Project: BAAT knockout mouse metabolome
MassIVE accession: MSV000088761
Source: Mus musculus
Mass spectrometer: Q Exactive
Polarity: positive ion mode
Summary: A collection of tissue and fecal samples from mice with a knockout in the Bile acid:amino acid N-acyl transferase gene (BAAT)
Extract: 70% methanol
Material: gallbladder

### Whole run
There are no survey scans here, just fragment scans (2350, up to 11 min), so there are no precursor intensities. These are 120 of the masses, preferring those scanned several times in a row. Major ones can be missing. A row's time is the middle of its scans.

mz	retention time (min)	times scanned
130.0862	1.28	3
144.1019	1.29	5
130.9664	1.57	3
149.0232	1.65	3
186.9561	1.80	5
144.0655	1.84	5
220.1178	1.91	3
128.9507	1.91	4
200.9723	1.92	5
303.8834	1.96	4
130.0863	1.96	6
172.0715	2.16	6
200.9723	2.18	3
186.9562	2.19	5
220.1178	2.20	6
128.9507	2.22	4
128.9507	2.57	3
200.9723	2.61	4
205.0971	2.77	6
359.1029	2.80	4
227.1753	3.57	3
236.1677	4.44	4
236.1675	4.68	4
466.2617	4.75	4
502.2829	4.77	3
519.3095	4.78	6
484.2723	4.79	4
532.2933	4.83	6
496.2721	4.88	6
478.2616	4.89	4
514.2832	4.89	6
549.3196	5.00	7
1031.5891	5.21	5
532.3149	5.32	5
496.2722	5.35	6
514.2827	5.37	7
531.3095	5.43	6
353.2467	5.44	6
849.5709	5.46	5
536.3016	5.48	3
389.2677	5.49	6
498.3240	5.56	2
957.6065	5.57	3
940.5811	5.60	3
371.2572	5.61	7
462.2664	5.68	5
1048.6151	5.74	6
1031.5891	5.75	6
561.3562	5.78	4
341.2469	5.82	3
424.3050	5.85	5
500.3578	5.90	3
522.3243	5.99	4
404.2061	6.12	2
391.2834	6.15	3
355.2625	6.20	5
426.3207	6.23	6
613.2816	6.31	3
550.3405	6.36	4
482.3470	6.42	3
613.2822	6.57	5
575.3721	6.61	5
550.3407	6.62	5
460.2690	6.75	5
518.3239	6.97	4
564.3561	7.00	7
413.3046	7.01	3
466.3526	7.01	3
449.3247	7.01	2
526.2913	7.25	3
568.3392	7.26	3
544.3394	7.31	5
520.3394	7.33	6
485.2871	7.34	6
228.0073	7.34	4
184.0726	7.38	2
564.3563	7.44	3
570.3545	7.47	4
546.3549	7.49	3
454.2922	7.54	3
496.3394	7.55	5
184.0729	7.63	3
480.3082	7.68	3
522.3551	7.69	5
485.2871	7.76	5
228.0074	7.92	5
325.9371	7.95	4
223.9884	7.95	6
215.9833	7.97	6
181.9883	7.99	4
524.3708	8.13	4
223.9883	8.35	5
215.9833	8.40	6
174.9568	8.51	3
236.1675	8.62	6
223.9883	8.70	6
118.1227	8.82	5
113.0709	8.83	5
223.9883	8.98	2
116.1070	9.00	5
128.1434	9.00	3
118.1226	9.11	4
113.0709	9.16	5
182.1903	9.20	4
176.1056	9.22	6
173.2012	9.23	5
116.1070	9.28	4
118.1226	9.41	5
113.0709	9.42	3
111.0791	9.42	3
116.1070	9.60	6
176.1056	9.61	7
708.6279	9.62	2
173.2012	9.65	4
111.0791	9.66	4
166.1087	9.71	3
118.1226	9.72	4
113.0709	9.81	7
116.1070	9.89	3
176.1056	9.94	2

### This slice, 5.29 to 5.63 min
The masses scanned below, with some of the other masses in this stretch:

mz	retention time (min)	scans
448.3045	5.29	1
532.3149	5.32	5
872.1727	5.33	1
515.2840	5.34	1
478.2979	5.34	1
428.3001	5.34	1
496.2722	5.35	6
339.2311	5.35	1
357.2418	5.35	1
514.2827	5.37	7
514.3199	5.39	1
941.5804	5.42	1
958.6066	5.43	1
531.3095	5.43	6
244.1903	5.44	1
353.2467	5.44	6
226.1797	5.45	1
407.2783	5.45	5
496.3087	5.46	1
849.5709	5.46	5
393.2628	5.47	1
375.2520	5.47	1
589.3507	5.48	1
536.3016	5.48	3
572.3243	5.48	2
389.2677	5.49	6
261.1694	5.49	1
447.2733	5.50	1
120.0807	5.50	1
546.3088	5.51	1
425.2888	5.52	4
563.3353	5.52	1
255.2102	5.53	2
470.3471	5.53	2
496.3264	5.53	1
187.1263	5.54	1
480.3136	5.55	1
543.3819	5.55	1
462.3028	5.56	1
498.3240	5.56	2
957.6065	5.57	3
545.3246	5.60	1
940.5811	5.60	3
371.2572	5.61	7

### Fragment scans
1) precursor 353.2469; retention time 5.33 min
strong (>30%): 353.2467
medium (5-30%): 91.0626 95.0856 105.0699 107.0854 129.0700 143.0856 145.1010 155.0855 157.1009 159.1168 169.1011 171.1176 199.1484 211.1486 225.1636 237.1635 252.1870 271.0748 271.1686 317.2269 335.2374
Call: Ion formula C24H33O2+; adduct and structure open. Estimated probability 1.00. Likely class: Steroids and steroid derivatives. May be an in-source fragment.
Peaks: m/z 95.0856 C7H11+ | m/z 105.0699 C8H9+ | m/z 107.0854 C8H11+ | m/z 129.0700 C10H9+ | m/z 143.0856 C11H11+ | m/z 145.1010 C11H13+ | m/z 155.0855 C12H11+ loss of C12H22O2 | m/z 157.1009 C12H13+ loss of C12H20O2 | m/z 159.1168 C12H15+ loss of C12H18O2 | m/z 169.1011 C13H13+ loss of C11H20O2 | m/z 171.1176 C13H15+ loss of C11H18O2 | m/z 199.1484 C15H19+ loss of C9H14O2 | m/z 211.1486 C16H19+ loss of C8H14O2 | m/z 225.1636 C17H21+ loss of C7H12O2 | m/z 237.1635 C18H21+ loss of C6H12O2 | m/z 252.1870 C19H24+• | m/z 271.1686 C18H23O2+ loss of C6H10 | m/z 317.2269 C24H29+ loss of 2 H2O | m/z 335.2374 C24H31O+ loss of H2O | m/z 353.2467 C24H33O2+ precursor

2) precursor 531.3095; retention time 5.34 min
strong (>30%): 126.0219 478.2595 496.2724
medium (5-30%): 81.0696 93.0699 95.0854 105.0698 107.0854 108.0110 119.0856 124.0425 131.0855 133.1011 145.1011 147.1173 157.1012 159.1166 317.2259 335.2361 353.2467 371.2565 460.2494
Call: Ion C26H47N2O7S+, likely [M+NH4]+ of C26H43NO7S; structure open. Estimated probability 0.97. Likely class: Steroids and steroid derivatives.
Peaks: m/z 81.0696 C6H9+ | m/z 93.0699 C7H9+ | m/z 95.0854 C7H11+ | m/z 105.0698 C8H9+ | m/z 107.0854 C8H11+ | m/z 108.0110 C2H6NO2S+ | m/z 119.0856 C9H11+ | m/z 124.0425 C3H10NO2S+ | m/z 126.0219 C2H8NO3S+ | m/z 131.0855 C10H11+ | m/z 133.1011 C10H13+ | m/z 145.1011 C11H13+ | m/z 147.1173 C11H15+ | m/z 157.1012 C12H13+ | m/z 159.1166 C12H15+ | m/z 371.2565 C24H35O3+ | m/z 496.2724 C26H42NO6S+ loss of H2O + NH3
Ranked candidates for C26H43NO7S [M+NH4]+: 7-oxo-taurodeoxycholate, CC(CCC(=O)NCCS(=O)(=O)O)C1CCC2C3C(=O)CC4CC(O)CCC4(C)C3CC(O)C12C (17%) | CC(CCC(=O)NCCS(=O)(=O)O)C1CCC2C3C(=O)C(O)C4CC(O)CCC4(C)C3CCC12C (in silico) (9%) | none of these (74%)

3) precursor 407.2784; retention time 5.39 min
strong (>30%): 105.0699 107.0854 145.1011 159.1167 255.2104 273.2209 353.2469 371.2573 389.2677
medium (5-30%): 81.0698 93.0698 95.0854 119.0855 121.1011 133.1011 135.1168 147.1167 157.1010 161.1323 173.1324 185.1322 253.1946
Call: Ion formula C24H39O5+; adduct and structure open. Estimated probability 1.00. Likely class: Steroids and steroid derivatives.
Peaks: m/z 81.0698 C6H9+ | m/z 93.0698 C7H9+ | m/z 95.0854 C7H11+ | m/z 105.0699 C8H9+ | m/z 107.0854 C8H11+ | m/z 119.0855 C9H11+ | m/z 121.1011 C9H13+ | m/z 133.1011 C10H13+ | m/z 135.1168 C10H15+ | m/z 145.1011 C11H13+ | m/z 147.1167 C11H15+ | m/z 157.1010 C12H13+ | m/z 159.1167 C12H15+ | m/z 161.1323 C12H17+ | m/z 173.1324 C13H17+ | m/z 185.1322 C14H17+ | m/z 255.2104 C19H27+ loss of C5H12O5 | m/z 273.2209 C19H29O+ loss of C5H10O4 | m/z 353.2469 C24H33O2+ loss of 3 H2O | m/z 371.2573 C24H35O3+ loss of 2 H2O | m/z 389.2677 C24H37O4+ loss of H2O

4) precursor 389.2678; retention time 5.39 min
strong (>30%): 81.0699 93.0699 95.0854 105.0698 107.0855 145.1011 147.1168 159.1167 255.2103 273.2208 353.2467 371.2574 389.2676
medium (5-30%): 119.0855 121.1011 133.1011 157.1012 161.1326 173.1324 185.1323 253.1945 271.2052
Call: Level 3: related to the [M+H]+ ion of 9-acetyl-17-hydroxy-10,14-dimethyl-20-oxahexacyclo[11.9.0.0<2,10>.0<4,9>.0<14, 19>.0<19,21>]docosane, CC(=O)C12CCCCC1CC1C3CC4OC45CC(O)CCC5(C)C3CCC12C, with +O -CH2 (+1.9793 Da). So [M+H]+ of C24H36O4. The link is tentative.
Peaks: m/z 81.0699 C6H9+ | m/z 93.0699 C7H9+ | m/z 95.0854 C7H11+ | m/z 105.0698 C8H9+ | m/z 107.0855 C8H11+ | m/z 119.0855 C9H11+ | m/z 121.1011 C9H13+ | m/z 133.1011 C10H13+ | m/z 145.1011 C11H13+ | m/z 147.1168 C11H15+ | m/z 157.1012 C12H13+ | m/z 159.1167 C12H15+ | m/z 161.1326 C12H17+ | m/z 173.1324 C13H17+ | m/z 185.1323 C14H17+ | m/z 353.2467 C24H33O2+ loss of 2 H2O | m/z 371.2574 C24H35O3+ loss of H2O | m/z 389.2676 C24H37O4+ precursor

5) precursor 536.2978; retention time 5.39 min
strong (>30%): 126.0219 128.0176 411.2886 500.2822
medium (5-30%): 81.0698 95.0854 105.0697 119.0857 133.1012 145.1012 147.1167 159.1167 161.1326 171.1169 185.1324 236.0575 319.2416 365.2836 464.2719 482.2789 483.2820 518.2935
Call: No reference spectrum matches. No formula scored well. By mass alone: 171.1169 C13H15+, 161.1326 C12H17+, 159.1167 C12H15+, 147.1167 C11H15+, 145.1012 C11H13+, 133.1012 C10H13+, 119.0857 C9H11+, 105.0697 C8H9+, 95.0854 C7H11+, 81.0698 C6H9+.

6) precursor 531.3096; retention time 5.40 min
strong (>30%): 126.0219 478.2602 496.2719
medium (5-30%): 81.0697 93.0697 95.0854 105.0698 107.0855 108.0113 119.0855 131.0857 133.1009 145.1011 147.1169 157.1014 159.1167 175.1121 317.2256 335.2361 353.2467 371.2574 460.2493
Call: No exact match. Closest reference: a known compound, CC(CCC(=O)O)C1CCC2C3C(O)CC4CC(NCCS(=O)(=O)O)CCC4(C)C3CCC12C ([M+NH4]+ 517.3306), shifted by +13.9793 (+O -H2). So [M+NH4]+ of C26H43NO7S. Suggests CH2 oxidized to a carbonyl. Treat the relationship as a lead only.
Peaks: m/z 81.0697 C6H9+ | m/z 93.0697 C7H9+ | m/z 95.0854 C7H11+ | m/z 105.0698 C8H9+ | m/z 107.0855 C8H11+ | m/z 108.0113 C2H6NO2S+ | m/z 119.0855 C9H11+ | m/z 126.0219 C2H8NO3S+ | m/z 131.0857 C10H11+ | m/z 133.1009 C10H13+ | m/z 145.1011 C11H13+ | m/z 147.1169 C11H15+ | m/z 159.1167 C12H15+ | m/z 175.1121 C12H15O+ | m/z 371.2574 C24H35O3+ | m/z 460.2493 C23H40O7S+• | m/z 478.2602 C26H40NO5S+ loss of 2 H2O + NH3 | m/z 496.2719 C26H42NO6S+ loss of H2O + NH3

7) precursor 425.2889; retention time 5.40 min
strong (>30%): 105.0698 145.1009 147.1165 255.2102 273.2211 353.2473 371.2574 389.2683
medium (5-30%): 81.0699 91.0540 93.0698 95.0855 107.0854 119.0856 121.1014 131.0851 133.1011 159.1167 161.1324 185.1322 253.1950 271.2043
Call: Ion formula C24H41O6+; adduct and structure open. Estimated probability 1.00. Likely class: Steroids and steroid derivatives.
Peaks: m/z 81.0699 C6H9+ | m/z 91.0540 C7H7+ | m/z 93.0698 C7H9+ | m/z 95.0855 C7H11+ | m/z 105.0698 C8H9+ | m/z 107.0854 C8H11+ | m/z 119.0856 C9H11+ | m/z 121.1014 C9H13+ | m/z 131.0851 C10H11+ | m/z 133.1011 C10H13+ | m/z 145.1009 C11H13+ | m/z 147.1165 C11H15+ | m/z 159.1167 C12H15+ | m/z 161.1324 C12H17+ | m/z 185.1322 C14H17+ | m/z 273.2211 C19H29O+ loss of C5H12O5 | m/z 353.2473 C24H33O2+ | m/z 371.2574 C24H35O3+ loss of 3 H2O | m/z 389.2683 C24H37O4+ loss of 2 H2O

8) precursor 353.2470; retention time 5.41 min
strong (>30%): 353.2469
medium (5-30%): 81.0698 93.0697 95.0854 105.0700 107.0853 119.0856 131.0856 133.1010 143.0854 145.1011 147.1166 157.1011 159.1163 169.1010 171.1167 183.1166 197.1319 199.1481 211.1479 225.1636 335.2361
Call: Comes out with scan 4, and together they fit one molecule, C24H36O4, as [M+H]+ there and [M+H-2H2O]+ here. So this ion is probably C24H33O2+.
Peaks: m/z 81.0698 C6H9+ | m/z 93.0697 C7H9+ | m/z 95.0854 C7H11+ | m/z 105.0700 C8H9+ | m/z 107.0853 C8H11+ | m/z 119.0856 C9H11+ | m/z 131.0856 C10H11+ | m/z 133.1010 C10H13+ | m/z 143.0854 C11H11+ | m/z 145.1011 C11H13+ | m/z 147.1166 C11H15+ | m/z 157.1011 C12H13+ loss of C12H20O2 | m/z 159.1163 C12H15+ loss of C12H18O2 | m/z 169.1010 C13H13+ loss of C11H20O2 | m/z 171.1167 C13H15+ loss of C11H18O2 | m/z 183.1166 C14H15+ loss of C10H18O2 | m/z 197.1319 C15H17+ loss of C9H16O2 | m/z 199.1481 C15H19+ loss of C9H14O2 | m/z 211.1479 C16H19+ loss of C8H14O2 | m/z 225.1636 C17H21+ loss of C7H12O2 | m/z 335.2361 C24H31O+ loss of H2O | m/z 353.2469 C24H33O2+ precursor

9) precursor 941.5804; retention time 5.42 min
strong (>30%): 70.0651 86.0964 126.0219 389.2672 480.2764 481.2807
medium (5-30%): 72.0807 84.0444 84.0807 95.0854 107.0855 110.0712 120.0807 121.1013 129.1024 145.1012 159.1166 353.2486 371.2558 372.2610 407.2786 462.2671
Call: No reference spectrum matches. No formula scored well. By mass alone: 159.1166 C12H15+, 145.1012 C11H13+, 129.1024 C6H13N2O+, 121.1013 C9H13+, 120.0807 C8H10N+, 110.0712 C5H8N3+, 107.0855 C8H11+, 95.0854 C7H11+, 86.0964 C5H12N+, 84.0807 C5H10N+, 84.0444 C4H6NO+, 72.0807 C4H10N+, 70.0651 C4H8N+. Often a marker: 120.0807 (phenylalanine immonium), 110.0712 (histidine immonium), 86.0964 (leucine or isoleucine immonium); isomers are possible.

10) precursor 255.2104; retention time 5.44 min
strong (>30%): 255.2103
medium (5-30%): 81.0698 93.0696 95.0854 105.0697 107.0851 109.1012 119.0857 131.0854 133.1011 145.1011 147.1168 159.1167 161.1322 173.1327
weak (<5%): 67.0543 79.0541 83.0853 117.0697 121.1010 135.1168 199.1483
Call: Ion formula C19H27+; adduct and structure open. Estimated probability 1.00. Likely class: Steroids and steroid derivatives.
Peaks: m/z 67.0543 C5H7+ loss of C14H20 | m/z 79.0541 C6H7+ loss of C13H20 | m/z 81.0698 C6H9+ loss of C13H18 | m/z 83.0853 C6H11+ loss of C13H16 | m/z 93.0696 C7H9+ loss of C12H18 | m/z 95.0854 C7H11+ loss of C12H16 | m/z 105.0697 C8H9+ loss of C11H18 | m/z 107.0851 C8H11+ loss of C11H16 | m/z 109.1012 C8H13+ loss of C11H14 | m/z 117.0697 C9H9+ loss of C10H18 | m/z 119.0857 C9H11+ loss of C10H16 | m/z 121.1010 C9H13+ loss of C10H14 | m/z 131.0854 C10H11+ loss of C9H16 | m/z 133.1011 C10H13+ loss of C9H14 | m/z 135.1168 C10H15+ loss of C9H12 | m/z 145.1011 C11H13+ loss of C8H14 | m/z 147.1168 C11H15+ loss of C8H12 | m/z 159.1167 C12H15+ loss of C7H12 | m/z 161.1322 C12H17+ loss of C7H10 | m/z 173.1327 C13H17+ loss of C6H10 | m/z 199.1483 C15H19+ loss of C4H8 | m/z 255.2103 C19H27+ precursor

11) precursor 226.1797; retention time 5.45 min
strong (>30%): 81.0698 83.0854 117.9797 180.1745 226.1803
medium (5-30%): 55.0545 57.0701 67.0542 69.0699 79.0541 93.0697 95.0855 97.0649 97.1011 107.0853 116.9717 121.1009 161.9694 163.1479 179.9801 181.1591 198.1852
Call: Best ion formula, uncertain: C13H24NO2+. Estimated probability 0.81.
Peaks: m/z 55.0545 C4H7+ loss of C9H17NO2 | m/z 57.0701 C4H9+ loss of C9H15NO2 | m/z 67.0542 C5H7+ loss of C8H17NO2 | m/z 69.0699 C5H9+ loss of C8H15NO2 | m/z 79.0541 C6H7+ loss of C7H17NO2 | m/z 81.0698 C6H9+ loss of C7H15NO2 | m/z 83.0854 C6H11+ loss of C7H13NO2 | m/z 93.0697 C7H9+ loss of C6H15NO2 | m/z 95.0855 C7H11+ loss of C6H13NO2 | m/z 97.0649 C6H9O+ loss of C7H15NO | m/z 97.1011 C7H13+ loss of C6H11NO2 | m/z 107.0853 C8H11+ loss of C5H13NO2 | m/z 121.1009 C9H13+ loss of C4H11NO2 | m/z 163.1479 C12H19+ loss of CH5NO2 | m/z 180.1745 C12H22N+ loss of CH2O2 | m/z 181.1591 C12H21O+ loss of CH3NO | m/z 198.1852 C12H24NO+ loss of CO | m/z 226.1803 C13H24NO2+ precursor
Ranked candidates for C13H25NO3 [M+H-H2O]+: 13-amino-13-oxotridecanoic acid, NC(=O)CCCCCCCCCCCC(=O)O (in silico) (11%) | none of these (89%)

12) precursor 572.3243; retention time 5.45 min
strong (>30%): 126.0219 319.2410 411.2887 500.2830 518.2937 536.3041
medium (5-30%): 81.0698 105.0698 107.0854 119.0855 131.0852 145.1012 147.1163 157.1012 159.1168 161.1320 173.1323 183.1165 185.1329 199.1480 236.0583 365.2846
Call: Best ion formula, uncertain: C29H50NO8S+. Estimated probability 0.69. Likely class: Steroids and steroid derivatives.
Peaks: m/z 81.0698 C6H9+ | m/z 105.0698 C8H9+ | m/z 107.0854 C8H11+ | m/z 119.0855 C9H11+ | m/z 126.0219 C2H8NO3S+ | m/z 131.0852 C10H11+ | m/z 145.1012 C11H13+ | m/z 147.1163 C11H15+ | m/z 157.1012 C12H13+ | m/z 159.1168 C12H15+ | m/z 161.1320 C12H17+ | m/z 173.1323 C13H17+ | m/z 183.1165 C14H15+ | m/z 185.1329 C14H17+ | m/z 199.1480 C15H19+ | m/z 236.0583 C8H14NO5S+ | m/z 365.2846 C26H37O+ | m/z 411.2887 C27H39O3+ | m/z 500.2830 C29H42NO4S+ | m/z 518.2937 C29H44NO5S+ loss of 3 H2O | m/z 536.3041 C29H46NO6S+ loss of 2 H2O

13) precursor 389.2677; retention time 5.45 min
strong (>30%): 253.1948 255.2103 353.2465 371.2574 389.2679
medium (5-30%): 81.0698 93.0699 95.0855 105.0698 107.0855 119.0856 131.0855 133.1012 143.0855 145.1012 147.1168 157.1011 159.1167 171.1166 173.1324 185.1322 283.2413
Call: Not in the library, but it fragments like 9-acetyl-17-hydroxy-10,14-dimethyl-20-oxahexacyclo[11.9.0.0<2,10>.0<4,9>.0<14, 19>.0<19,21>]docosane (CC(=O)C12CCCCC1CC1C3CC4OC45CC(O)CCC5(C)C3CCC12C) offset by +1.9793 = +O -CH2. That gives C24H36O4 ([M+H]+). The scaffold is a hypothesis.
Peaks: m/z 81.0698 C6H9+ | m/z 93.0699 C7H9+ | m/z 95.0855 C7H11+ | m/z 105.0698 C8H9+ | m/z 107.0855 C8H11+ | m/z 119.0856 C9H11+ | m/z 131.0855 C10H11+ | m/z 133.1012 C10H13+ | m/z 143.0855 C11H11+ | m/z 145.1012 C11H13+ | m/z 147.1168 C11H15+ | m/z 157.1011 C12H13+ | m/z 159.1167 C12H15+ | m/z 171.1166 C13H15+ | m/z 173.1324 C13H17+ | m/z 185.1322 C14H17+ | m/z 353.2465 C24H33O2+ loss of 2 H2O | m/z 371.2574 C24H35O3+ loss of H2O | m/z 389.2679 C24H37O4+ precursor

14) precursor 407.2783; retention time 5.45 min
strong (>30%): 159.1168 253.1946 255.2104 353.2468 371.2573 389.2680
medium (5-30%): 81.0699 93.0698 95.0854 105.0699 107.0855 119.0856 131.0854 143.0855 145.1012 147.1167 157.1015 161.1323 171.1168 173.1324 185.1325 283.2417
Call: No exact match. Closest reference: cholic acid, CC(CCC(=O)O)C1CCC2C3C(O)CC4CC(O)CCC4(C)C3CC(O)C12C ([M+H-H2O]+ 391.2843), shifted by +15.9949 (+O). Ion formula C24H39O5+. The scaffold is a hypothesis.
Peaks: m/z 81.0699 C6H9+ | m/z 93.0698 C7H9+ | m/z 95.0854 C7H11+ | m/z 105.0699 C8H9+ | m/z 107.0855 C8H11+ | m/z 119.0856 C9H11+ | m/z 131.0854 C10H11+ | m/z 143.0855 C11H11+ | m/z 145.1012 C11H13+ | m/z 147.1167 C11H15+ | m/z 157.1015 C12H13+ | m/z 159.1168 C12H15+ | m/z 161.1323 C12H17+ | m/z 171.1168 C13H15+ | m/z 173.1324 C13H17+ | m/z 185.1325 C14H17+ | m/z 353.2468 C24H33O2+ loss of 3 H2O | m/z 371.2573 C24H35O3+ loss of 2 H2O | m/z 389.2680 C24H37O4+ loss of H2O

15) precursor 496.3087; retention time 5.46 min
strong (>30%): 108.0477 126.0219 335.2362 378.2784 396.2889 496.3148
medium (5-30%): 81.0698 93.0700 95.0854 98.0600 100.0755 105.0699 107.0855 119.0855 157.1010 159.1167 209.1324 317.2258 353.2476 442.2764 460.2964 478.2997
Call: Best ion formula, uncertain: C27H46NO5S+. Estimated probability 0.90. Likely class: Steroids and steroid derivatives.
Peaks: m/z 81.0698 C6H9+ | m/z 93.0700 C7H9+ | m/z 95.0854 C7H11+ | m/z 98.0600 C5H8NO+ | m/z 100.0755 C5H10NO+ | m/z 105.0699 C8H9+ | m/z 107.0855 C8H11+ | m/z 108.0477 C3H10NOS+ | m/z 119.0855 C9H11+ | m/z 126.0219 C2H8NO3S+ | m/z 157.1010 C12H13+ | m/z 159.1167 C12H15+ | m/z 209.1324 C16H17+ | m/z 317.2258 C24H29+ | m/z 335.2362 C24H31O+ | m/z 353.2476 C24H33O2+ | m/z 378.2784 C26H36NO+ | m/z 396.2889 C26H38NO2+ | m/z 442.2764 C27H40NO2S+ loss of 3 H2O | m/z 478.2997 C27H44NO4S+ loss of H2O

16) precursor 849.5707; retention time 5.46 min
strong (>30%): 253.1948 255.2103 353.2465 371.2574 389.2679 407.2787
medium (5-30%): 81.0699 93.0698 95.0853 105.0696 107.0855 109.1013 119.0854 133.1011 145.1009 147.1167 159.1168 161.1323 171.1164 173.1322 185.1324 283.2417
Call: Ion formula C48H81O12+; adduct and structure open. Estimated probability 0.96. Likely class: Steroids and steroid derivatives.
Peaks: m/z 81.0699 C6H9+ | m/z 93.0698 C7H9+ | m/z 95.0853 C7H11+ | m/z 105.0696 C8H9+ | m/z 107.0855 C8H11+ | m/z 109.1013 C8H13+ | m/z 119.0854 C9H11+ | m/z 133.1011 C10H13+ | m/z 145.1009 C11H13+ | m/z 147.1167 C11H15+ | m/z 159.1168 C12H15+ | m/z 161.1323 C12H17+ | m/z 171.1164 C13H15+ | m/z 173.1322 C13H17+ | m/z 185.1324 C14H17+ | m/z 253.1948 C19H25+ | m/z 255.2103 C19H27+ | m/z 283.2417 C21H31+ | m/z 353.2465 C24H33O2+ | m/z 371.2574 C24H35O3+ | m/z 389.2679 C24H37O4+ | m/z 407.2787 C24H39O5+

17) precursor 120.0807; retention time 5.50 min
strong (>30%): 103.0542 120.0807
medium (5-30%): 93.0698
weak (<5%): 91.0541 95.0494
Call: Ion formula C8H10N+; adduct and structure open. Estimated probability 1.00.
Peaks: m/z 91.0541 C7H7+ loss of CH3N | m/z 93.0698 C7H9+ loss of HCN | m/z 103.0542 C8H7+ loss of NH3 | m/z 120.0807 C8H10N+ precursor

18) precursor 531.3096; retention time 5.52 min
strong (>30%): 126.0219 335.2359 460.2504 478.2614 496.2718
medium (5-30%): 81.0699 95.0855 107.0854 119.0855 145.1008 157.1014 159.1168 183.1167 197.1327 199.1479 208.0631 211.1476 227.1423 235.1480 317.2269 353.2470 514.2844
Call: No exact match. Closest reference: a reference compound, CC(CCC(=O)O)C1CCC2C3C(O)CC4CC(NCCS(=O)(=O)O)CCC4(C)C3CC(O)C12C ([M+NH4]+ 533.3255), shifted by -2.0157 (-H2). So [M+NH4]+ of C26H43NO7S. Likely change: two fewer hydrogens (one more ring or double bond). The link is tentative.
Peaks: m/z 81.0699 C6H9+ | m/z 95.0855 C7H11+ | m/z 107.0854 C8H11+ | m/z 119.0855 C9H11+ | m/z 126.0219 C2H8NO3S+ | m/z 145.1008 C11H13+ | m/z 157.1014 C12H13+ | m/z 159.1168 C12H15+ | m/z 183.1167 C14H15+ | m/z 197.1327 C15H17+ | m/z 199.1479 C15H19+ | m/z 211.1476 C16H19+ | m/z 227.1423 C16H19O+ | m/z 317.2269 C24H29+ | m/z 460.2504 C26H38NO4S+ | m/z 478.2614 C26H40NO5S+ loss of 2 H2O + NH3 | m/z 496.2718 C26H42NO6S+ loss of H2O + NH3 | m/z 514.2844 C26H44NO7S+ loss of NH3

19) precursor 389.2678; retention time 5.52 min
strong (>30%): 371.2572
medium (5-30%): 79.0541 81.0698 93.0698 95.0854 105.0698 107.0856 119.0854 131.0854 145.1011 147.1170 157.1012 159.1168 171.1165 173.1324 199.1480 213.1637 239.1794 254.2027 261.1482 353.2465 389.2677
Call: Ion formula C24H37O4+; adduct and structure open. Estimated probability 1.00. Likely class: Steroids and steroid derivatives.
Peaks: m/z 79.0541 C6H7+ | m/z 81.0698 C6H9+ | m/z 93.0698 C7H9+ | m/z 95.0854 C7H11+ | m/z 105.0698 C8H9+ | m/z 107.0856 C8H11+ | m/z 119.0854 C9H11+ | m/z 131.0854 C10H11+ | m/z 145.1011 C11H13+ | m/z 147.1170 C11H15+ | m/z 157.1012 C12H13+ | m/z 159.1168 C12H15+ | m/z 171.1165 C13H15+ | m/z 173.1324 C13H17+ | m/z 199.1480 C15H19+ loss of C9H18O4 | m/z 213.1637 C16H21+ loss of C8H16O4 | m/z 239.1794 C18H23+ loss of C6H14O4 | m/z 261.1482 C16H21O3+ loss of C8H16O | m/z 353.2465 C24H33O2+ loss of 2 H2O | m/z 371.2572 C24H35O3+ loss of H2O | m/z 389.2677 C24H37O4+ precursor

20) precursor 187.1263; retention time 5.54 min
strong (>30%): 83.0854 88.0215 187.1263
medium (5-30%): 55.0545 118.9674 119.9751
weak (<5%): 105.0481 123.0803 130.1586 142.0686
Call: [M+H]+ of C9H18N2S, probably 3-cyclohexyl-1,1-dimethylthiourea, CN(C)C(=S)NC1CCCCC1. Estimated probability 0.74. Likely class: Thioureas.
Peaks: m/z 55.0545 C4H7+ loss of C5H12N2S | m/z 83.0854 C6H11+ (piece *C1CCCCC1) | m/z 88.0215 C3H6NS+ loss of C6H13N | m/z 187.1263 C9H19N2S+ precursor
Ranked candidates for C9H18N2S [M+H]+: 3-cyclohexyl-1,1-dimethylthiourea, CN(C)C(=S)NC1CCCCC1 (74%) | none of these (26%)

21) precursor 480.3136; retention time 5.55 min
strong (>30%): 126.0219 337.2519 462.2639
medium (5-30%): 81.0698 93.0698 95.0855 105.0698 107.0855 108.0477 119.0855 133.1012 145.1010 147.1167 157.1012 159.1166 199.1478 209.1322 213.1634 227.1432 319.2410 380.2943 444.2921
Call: Ion C27H46NO4S+, likely [M+H]+ of C27H45NO4S; structure open. Estimated probability 0.91. Likely class: Steroids and steroid derivatives. This scan alone may not settle the call.
Peaks: m/z 81.0698 C6H9+ | m/z 93.0698 C7H9+ | m/z 95.0855 C7H11+ | m/z 105.0698 C8H9+ | m/z 107.0855 C8H11+ | m/z 108.0477 C3H10NOS+ | m/z 119.0855 C9H11+ | m/z 126.0219 C2H8NO3S+ | m/z 133.1012 C10H13+ | m/z 145.1010 C11H13+ | m/z 147.1167 C11H15+ | m/z 157.1012 C12H13+ | m/z 159.1166 C12H15+ | m/z 199.1478 C15H19+ | m/z 209.1322 C16H17+ | m/z 213.1634 C16H21+ | m/z 227.1432 C16H19O+ | m/z 319.2410 C24H31+ | m/z 337.2519 C24H33O+ | m/z 380.2943 C26H38NO+ | m/z 444.2921 C27H42NO2S+ loss of 2 H2O
Ranked candidates for C27H45NO4S [M+H]+: CSCCNC(=O)CCC(C)C1CCC2C3C(O)CC4CC(O)CCC4(C)C3CC(=O)C12C (in silico) (10%) | none of these (90%)

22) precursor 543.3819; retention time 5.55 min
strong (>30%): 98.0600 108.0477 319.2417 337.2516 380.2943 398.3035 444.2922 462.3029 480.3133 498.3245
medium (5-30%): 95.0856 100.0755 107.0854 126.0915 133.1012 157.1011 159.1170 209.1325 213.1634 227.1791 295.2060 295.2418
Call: Ion C29H55N2O5S+, likely [M+NH4]+ of C29H51NO5S; structure open. Estimated probability 0.71. Likely class: Steroids and steroid derivatives.
Peaks: m/z 95.0856 C7H11+ | m/z 98.0600 C5H8NO+ | m/z 100.0755 C5H10NO+ | m/z 107.0854 C8H11+ | m/z 108.0477 C3H10NOS+ | m/z 126.0915 C7H12NO+ | m/z 133.1012 C10H13+ | m/z 157.1011 C12H13+ | m/z 159.1170 C12H15+ | m/z 213.1634 C16H21+ | m/z 227.1791 C17H23+ | m/z 295.2060 C21H27O+ | m/z 295.2418 C22H31+ | m/z 319.2417 C16H35N2O2S+ | m/z 337.2516 C16H37N2O3S+ | m/z 380.2943 C26H38NO+ | m/z 398.3035 C26H40NO2+ | m/z 444.2922 C27H42NO2S+ | m/z 462.3029 C27H44NO3S+ | m/z 480.3133 C27H46NO4S+ | m/z 498.3245 C27H48NO5S+ loss of C2H7N

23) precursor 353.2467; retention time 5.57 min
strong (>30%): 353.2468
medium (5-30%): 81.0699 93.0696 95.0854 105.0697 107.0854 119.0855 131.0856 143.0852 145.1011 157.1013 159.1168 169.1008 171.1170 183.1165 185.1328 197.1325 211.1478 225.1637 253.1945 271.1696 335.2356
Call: Comes out with scan 4, and the two masses fit one molecule, C24H36O4, as [M+H]+ there and [M+H-2H2O]+ here. The ion is then C24H33O2+.
Peaks: m/z 81.0699 C6H9+ | m/z 93.0696 C7H9+ | m/z 95.0854 C7H11+ | m/z 105.0697 C8H9+ | m/z 107.0854 C8H11+ | m/z 119.0855 C9H11+ | m/z 131.0856 C10H11+ | m/z 143.0852 C11H11+ | m/z 145.1011 C11H13+ | m/z 157.1013 C12H13+ loss of C12H20O2 | m/z 159.1168 C12H15+ loss of C12H18O2 | m/z 169.1008 C13H13+ loss of C11H20O2 | m/z 171.1170 C13H15+ loss of C11H18O2 | m/z 183.1165 C14H15+ loss of C10H18O2 | m/z 185.1328 C14H17+ loss of C10H16O2 | m/z 197.1325 C15H17+ loss of C9H16O2 | m/z 211.1478 C16H19+ loss of C8H14O2 | m/z 225.1637 C17H21+ loss of C7H12O2 | m/z 253.1945 C19H25+ loss of C5H8O2 | m/z 271.1696 C18H23O2+ loss of C6H10 | m/z 335.2356 C24H31O+ loss of H2O | m/z 353.2468 C24H33O2+ precursor

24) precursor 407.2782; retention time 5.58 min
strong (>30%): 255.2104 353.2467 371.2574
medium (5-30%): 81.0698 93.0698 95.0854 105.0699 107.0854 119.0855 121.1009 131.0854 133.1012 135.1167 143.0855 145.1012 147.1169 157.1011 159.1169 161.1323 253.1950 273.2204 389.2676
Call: Ion formula C24H39O5+; adduct and structure open. Estimated probability 1.00. Likely class: Steroids and steroid derivatives.
Peaks: m/z 81.0698 C6H9+ | m/z 93.0698 C7H9+ | m/z 95.0854 C7H11+ | m/z 105.0699 C8H9+ | m/z 107.0854 C8H11+ | m/z 119.0855 C9H11+ | m/z 121.1009 C9H13+ | m/z 131.0854 C10H11+ | m/z 133.1012 C10H13+ | m/z 135.1167 C10H15+ | m/z 143.0855 C11H11+ | m/z 145.1012 C11H13+ | m/z 147.1169 C11H15+ | m/z 157.1011 C12H13+ | m/z 159.1169 C12H15+ | m/z 161.1323 C12H17+ | m/z 255.2104 C19H27+ loss of C5H12O5 | m/z 273.2204 C19H29O+ loss of C5H10O4 | m/z 353.2467 C24H33O2+ loss of 3 H2O | m/z 371.2574 C24H35O3+ loss of 2 H2O | m/z 389.2676 C24H37O4+ loss of H2O

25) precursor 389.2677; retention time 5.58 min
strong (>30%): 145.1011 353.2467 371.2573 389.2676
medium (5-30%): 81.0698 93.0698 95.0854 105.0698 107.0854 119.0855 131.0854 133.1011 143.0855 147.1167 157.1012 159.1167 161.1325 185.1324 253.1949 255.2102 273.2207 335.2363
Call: Ion formula C24H37O4+; adduct and structure open. Estimated probability 0.98.
Peaks: m/z 81.0698 C6H9+ | m/z 93.0698 C7H9+ | m/z 95.0854 C7H11+ | m/z 105.0698 C8H9+ | m/z 107.0854 C8H11+ | m/z 119.0855 C9H11+ | m/z 131.0854 C10H11+ | m/z 133.1011 C10H13+ | m/z 143.0855 C11H11+ | m/z 145.1011 C11H13+ | m/z 147.1167 C11H15+ | m/z 157.1012 C12H13+ | m/z 159.1167 C12H15+ | m/z 161.1325 C12H17+ | m/z 185.1324 C14H17+ | m/z 253.1949 C19H25+ loss of C5H12O4 | m/z 255.2102 C19H27+ loss of C5H10O4 | m/z 273.2207 C19H29O+ loss of C5H8O3 | m/z 335.2363 C24H31O+ loss of 3 H2O | m/z 353.2467 C24H33O2+ loss of 2 H2O | m/z 371.2573 C24H35O3+ loss of H2O | m/z 389.2676 C24H37O4+ precursor

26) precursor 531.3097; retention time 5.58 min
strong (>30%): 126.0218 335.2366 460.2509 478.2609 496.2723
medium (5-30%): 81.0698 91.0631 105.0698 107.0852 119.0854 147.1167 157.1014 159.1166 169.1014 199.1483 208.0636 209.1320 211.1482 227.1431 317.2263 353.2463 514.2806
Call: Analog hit: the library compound | CC(CCC(=O)O)C1CCC2C3C(O)CC4CC(NCCS(=O)(=O)O)CCC4(C)C3CC(O)C12C | [M+NH4]+ | delta -2.0157 | -H2. So [M+NH4]+ of C26H43NO7S. Probably two fewer hydrogens (one more ring or double bond); the site is not known. The scaffold is a hypothesis.
Peaks: m/z 81.0698 C6H9+ | m/z 105.0698 C8H9+ | m/z 107.0852 C8H11+ | m/z 119.0854 C9H11+ | m/z 126.0218 C2H8NO3S+ | m/z 147.1167 C11H15+ | m/z 157.1014 C12H13+ | m/z 159.1166 C12H15+ | m/z 169.1014 C13H13+ | m/z 199.1483 C15H19+ | m/z 211.1482 C16H19+ | m/z 227.1431 C16H19O+ | m/z 460.2509 C26H38NO4S+ | m/z 478.2609 C26H40NO5S+ loss of 2 H2O + NH3 | m/z 496.2723 C26H42NO6S+ loss of H2O + NH3

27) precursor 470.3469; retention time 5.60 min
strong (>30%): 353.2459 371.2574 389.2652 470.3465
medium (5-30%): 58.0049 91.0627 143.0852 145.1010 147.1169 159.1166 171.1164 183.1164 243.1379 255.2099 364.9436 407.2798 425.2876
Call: Best ion formula, uncertain: C26H48NO6+. Estimated probability 0.75. Likely class: Steroids and steroid derivatives.
Peaks: m/z 143.0852 C11H11+ | m/z 145.1010 C11H13+ | m/z 147.1169 C11H15+ | m/z 159.1166 C12H15+ | m/z 171.1164 C13H15+ | m/z 183.1164 C14H15+ | m/z 243.1379 C16H19O2+ | m/z 255.2099 C19H27+ | m/z 353.2459 C24H33O2+ | m/z 371.2574 C24H35O3+ | m/z 407.2798 C24H39O5+ | m/z 470.3465 C26H48NO6+ precursor

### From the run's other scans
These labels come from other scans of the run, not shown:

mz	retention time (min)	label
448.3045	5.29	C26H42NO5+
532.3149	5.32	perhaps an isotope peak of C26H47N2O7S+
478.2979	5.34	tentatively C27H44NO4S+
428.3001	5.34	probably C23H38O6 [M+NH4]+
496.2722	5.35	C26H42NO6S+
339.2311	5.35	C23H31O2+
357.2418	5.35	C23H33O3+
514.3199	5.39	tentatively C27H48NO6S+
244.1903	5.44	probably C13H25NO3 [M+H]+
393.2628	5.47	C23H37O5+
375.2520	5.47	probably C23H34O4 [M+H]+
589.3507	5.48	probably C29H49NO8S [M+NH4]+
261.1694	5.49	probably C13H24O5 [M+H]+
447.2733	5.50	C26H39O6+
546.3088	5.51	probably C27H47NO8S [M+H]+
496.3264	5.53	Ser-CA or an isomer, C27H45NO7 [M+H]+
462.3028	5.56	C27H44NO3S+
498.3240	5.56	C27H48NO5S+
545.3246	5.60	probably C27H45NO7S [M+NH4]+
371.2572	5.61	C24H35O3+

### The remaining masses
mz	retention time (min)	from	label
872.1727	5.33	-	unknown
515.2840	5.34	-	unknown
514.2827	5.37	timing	probably [M+H]+ of the molecule that gives 531.3095 (C26H43NO7S)
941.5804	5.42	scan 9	unknown
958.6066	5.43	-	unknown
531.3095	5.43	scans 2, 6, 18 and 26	probably C26H43NO7S [M+NH4]+
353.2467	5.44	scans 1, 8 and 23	C24H33O2+
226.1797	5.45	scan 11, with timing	probably [M+H-H2O]+ of the molecule that gives 244.1903 (C13H25NO3)
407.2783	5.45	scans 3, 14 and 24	C24H39O5+
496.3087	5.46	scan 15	tentatively C27H46NO5S+
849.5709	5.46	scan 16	C48H81O12+
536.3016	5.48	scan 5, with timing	probably [M+H-2H2O]+ of the molecule that gives 589.3507 (C29H49NO8S)
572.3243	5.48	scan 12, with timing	probably [M+H]+ of the molecule that gives 589.3507 (C29H49NO8S)
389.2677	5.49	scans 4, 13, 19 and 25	probably C24H36O4 [M+H]+
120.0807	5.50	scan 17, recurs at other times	C8H10N+ (perhaps background, or a peak's tail)
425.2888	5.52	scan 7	C24H41O6+
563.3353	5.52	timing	probably [M+NH4]+ of the molecule that gives 546.3088 (C27H47NO8S)
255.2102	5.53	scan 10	C19H27+
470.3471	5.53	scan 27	tentatively C26H48NO6+
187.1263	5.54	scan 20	likely 3-cyclohexyl-1,1-dimethylthiourea, C9H18N2S [M+H]+
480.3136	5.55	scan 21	probably C27H45NO4S [M+H]+
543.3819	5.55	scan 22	probably C29H51NO5S [M+NH4]+
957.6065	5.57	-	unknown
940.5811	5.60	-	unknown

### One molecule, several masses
- At 5.43 min, 2 masses probably come from one molecule, C26H43NO7S: 531.3095 [M+NH4]+ and 514.2827 [M+H]+.
- At 5.44 min, 2 masses probably come from one molecule, C13H25NO3: 244.1903 [M+H]+ and 226.1797 [M+H-H2O]+.
- At 5.48 min, 3 masses probably come from one molecule, C29H49NO8S: 589.3507 [M+NH4]+, 572.3243 [M+H]+ and 536.3016 [M+H-2H2O]+.
- At 5.51 min, 2 masses probably come from one molecule, C27H47NO8S: 546.3088 [M+H]+ and 563.3353 [M+NH4]+.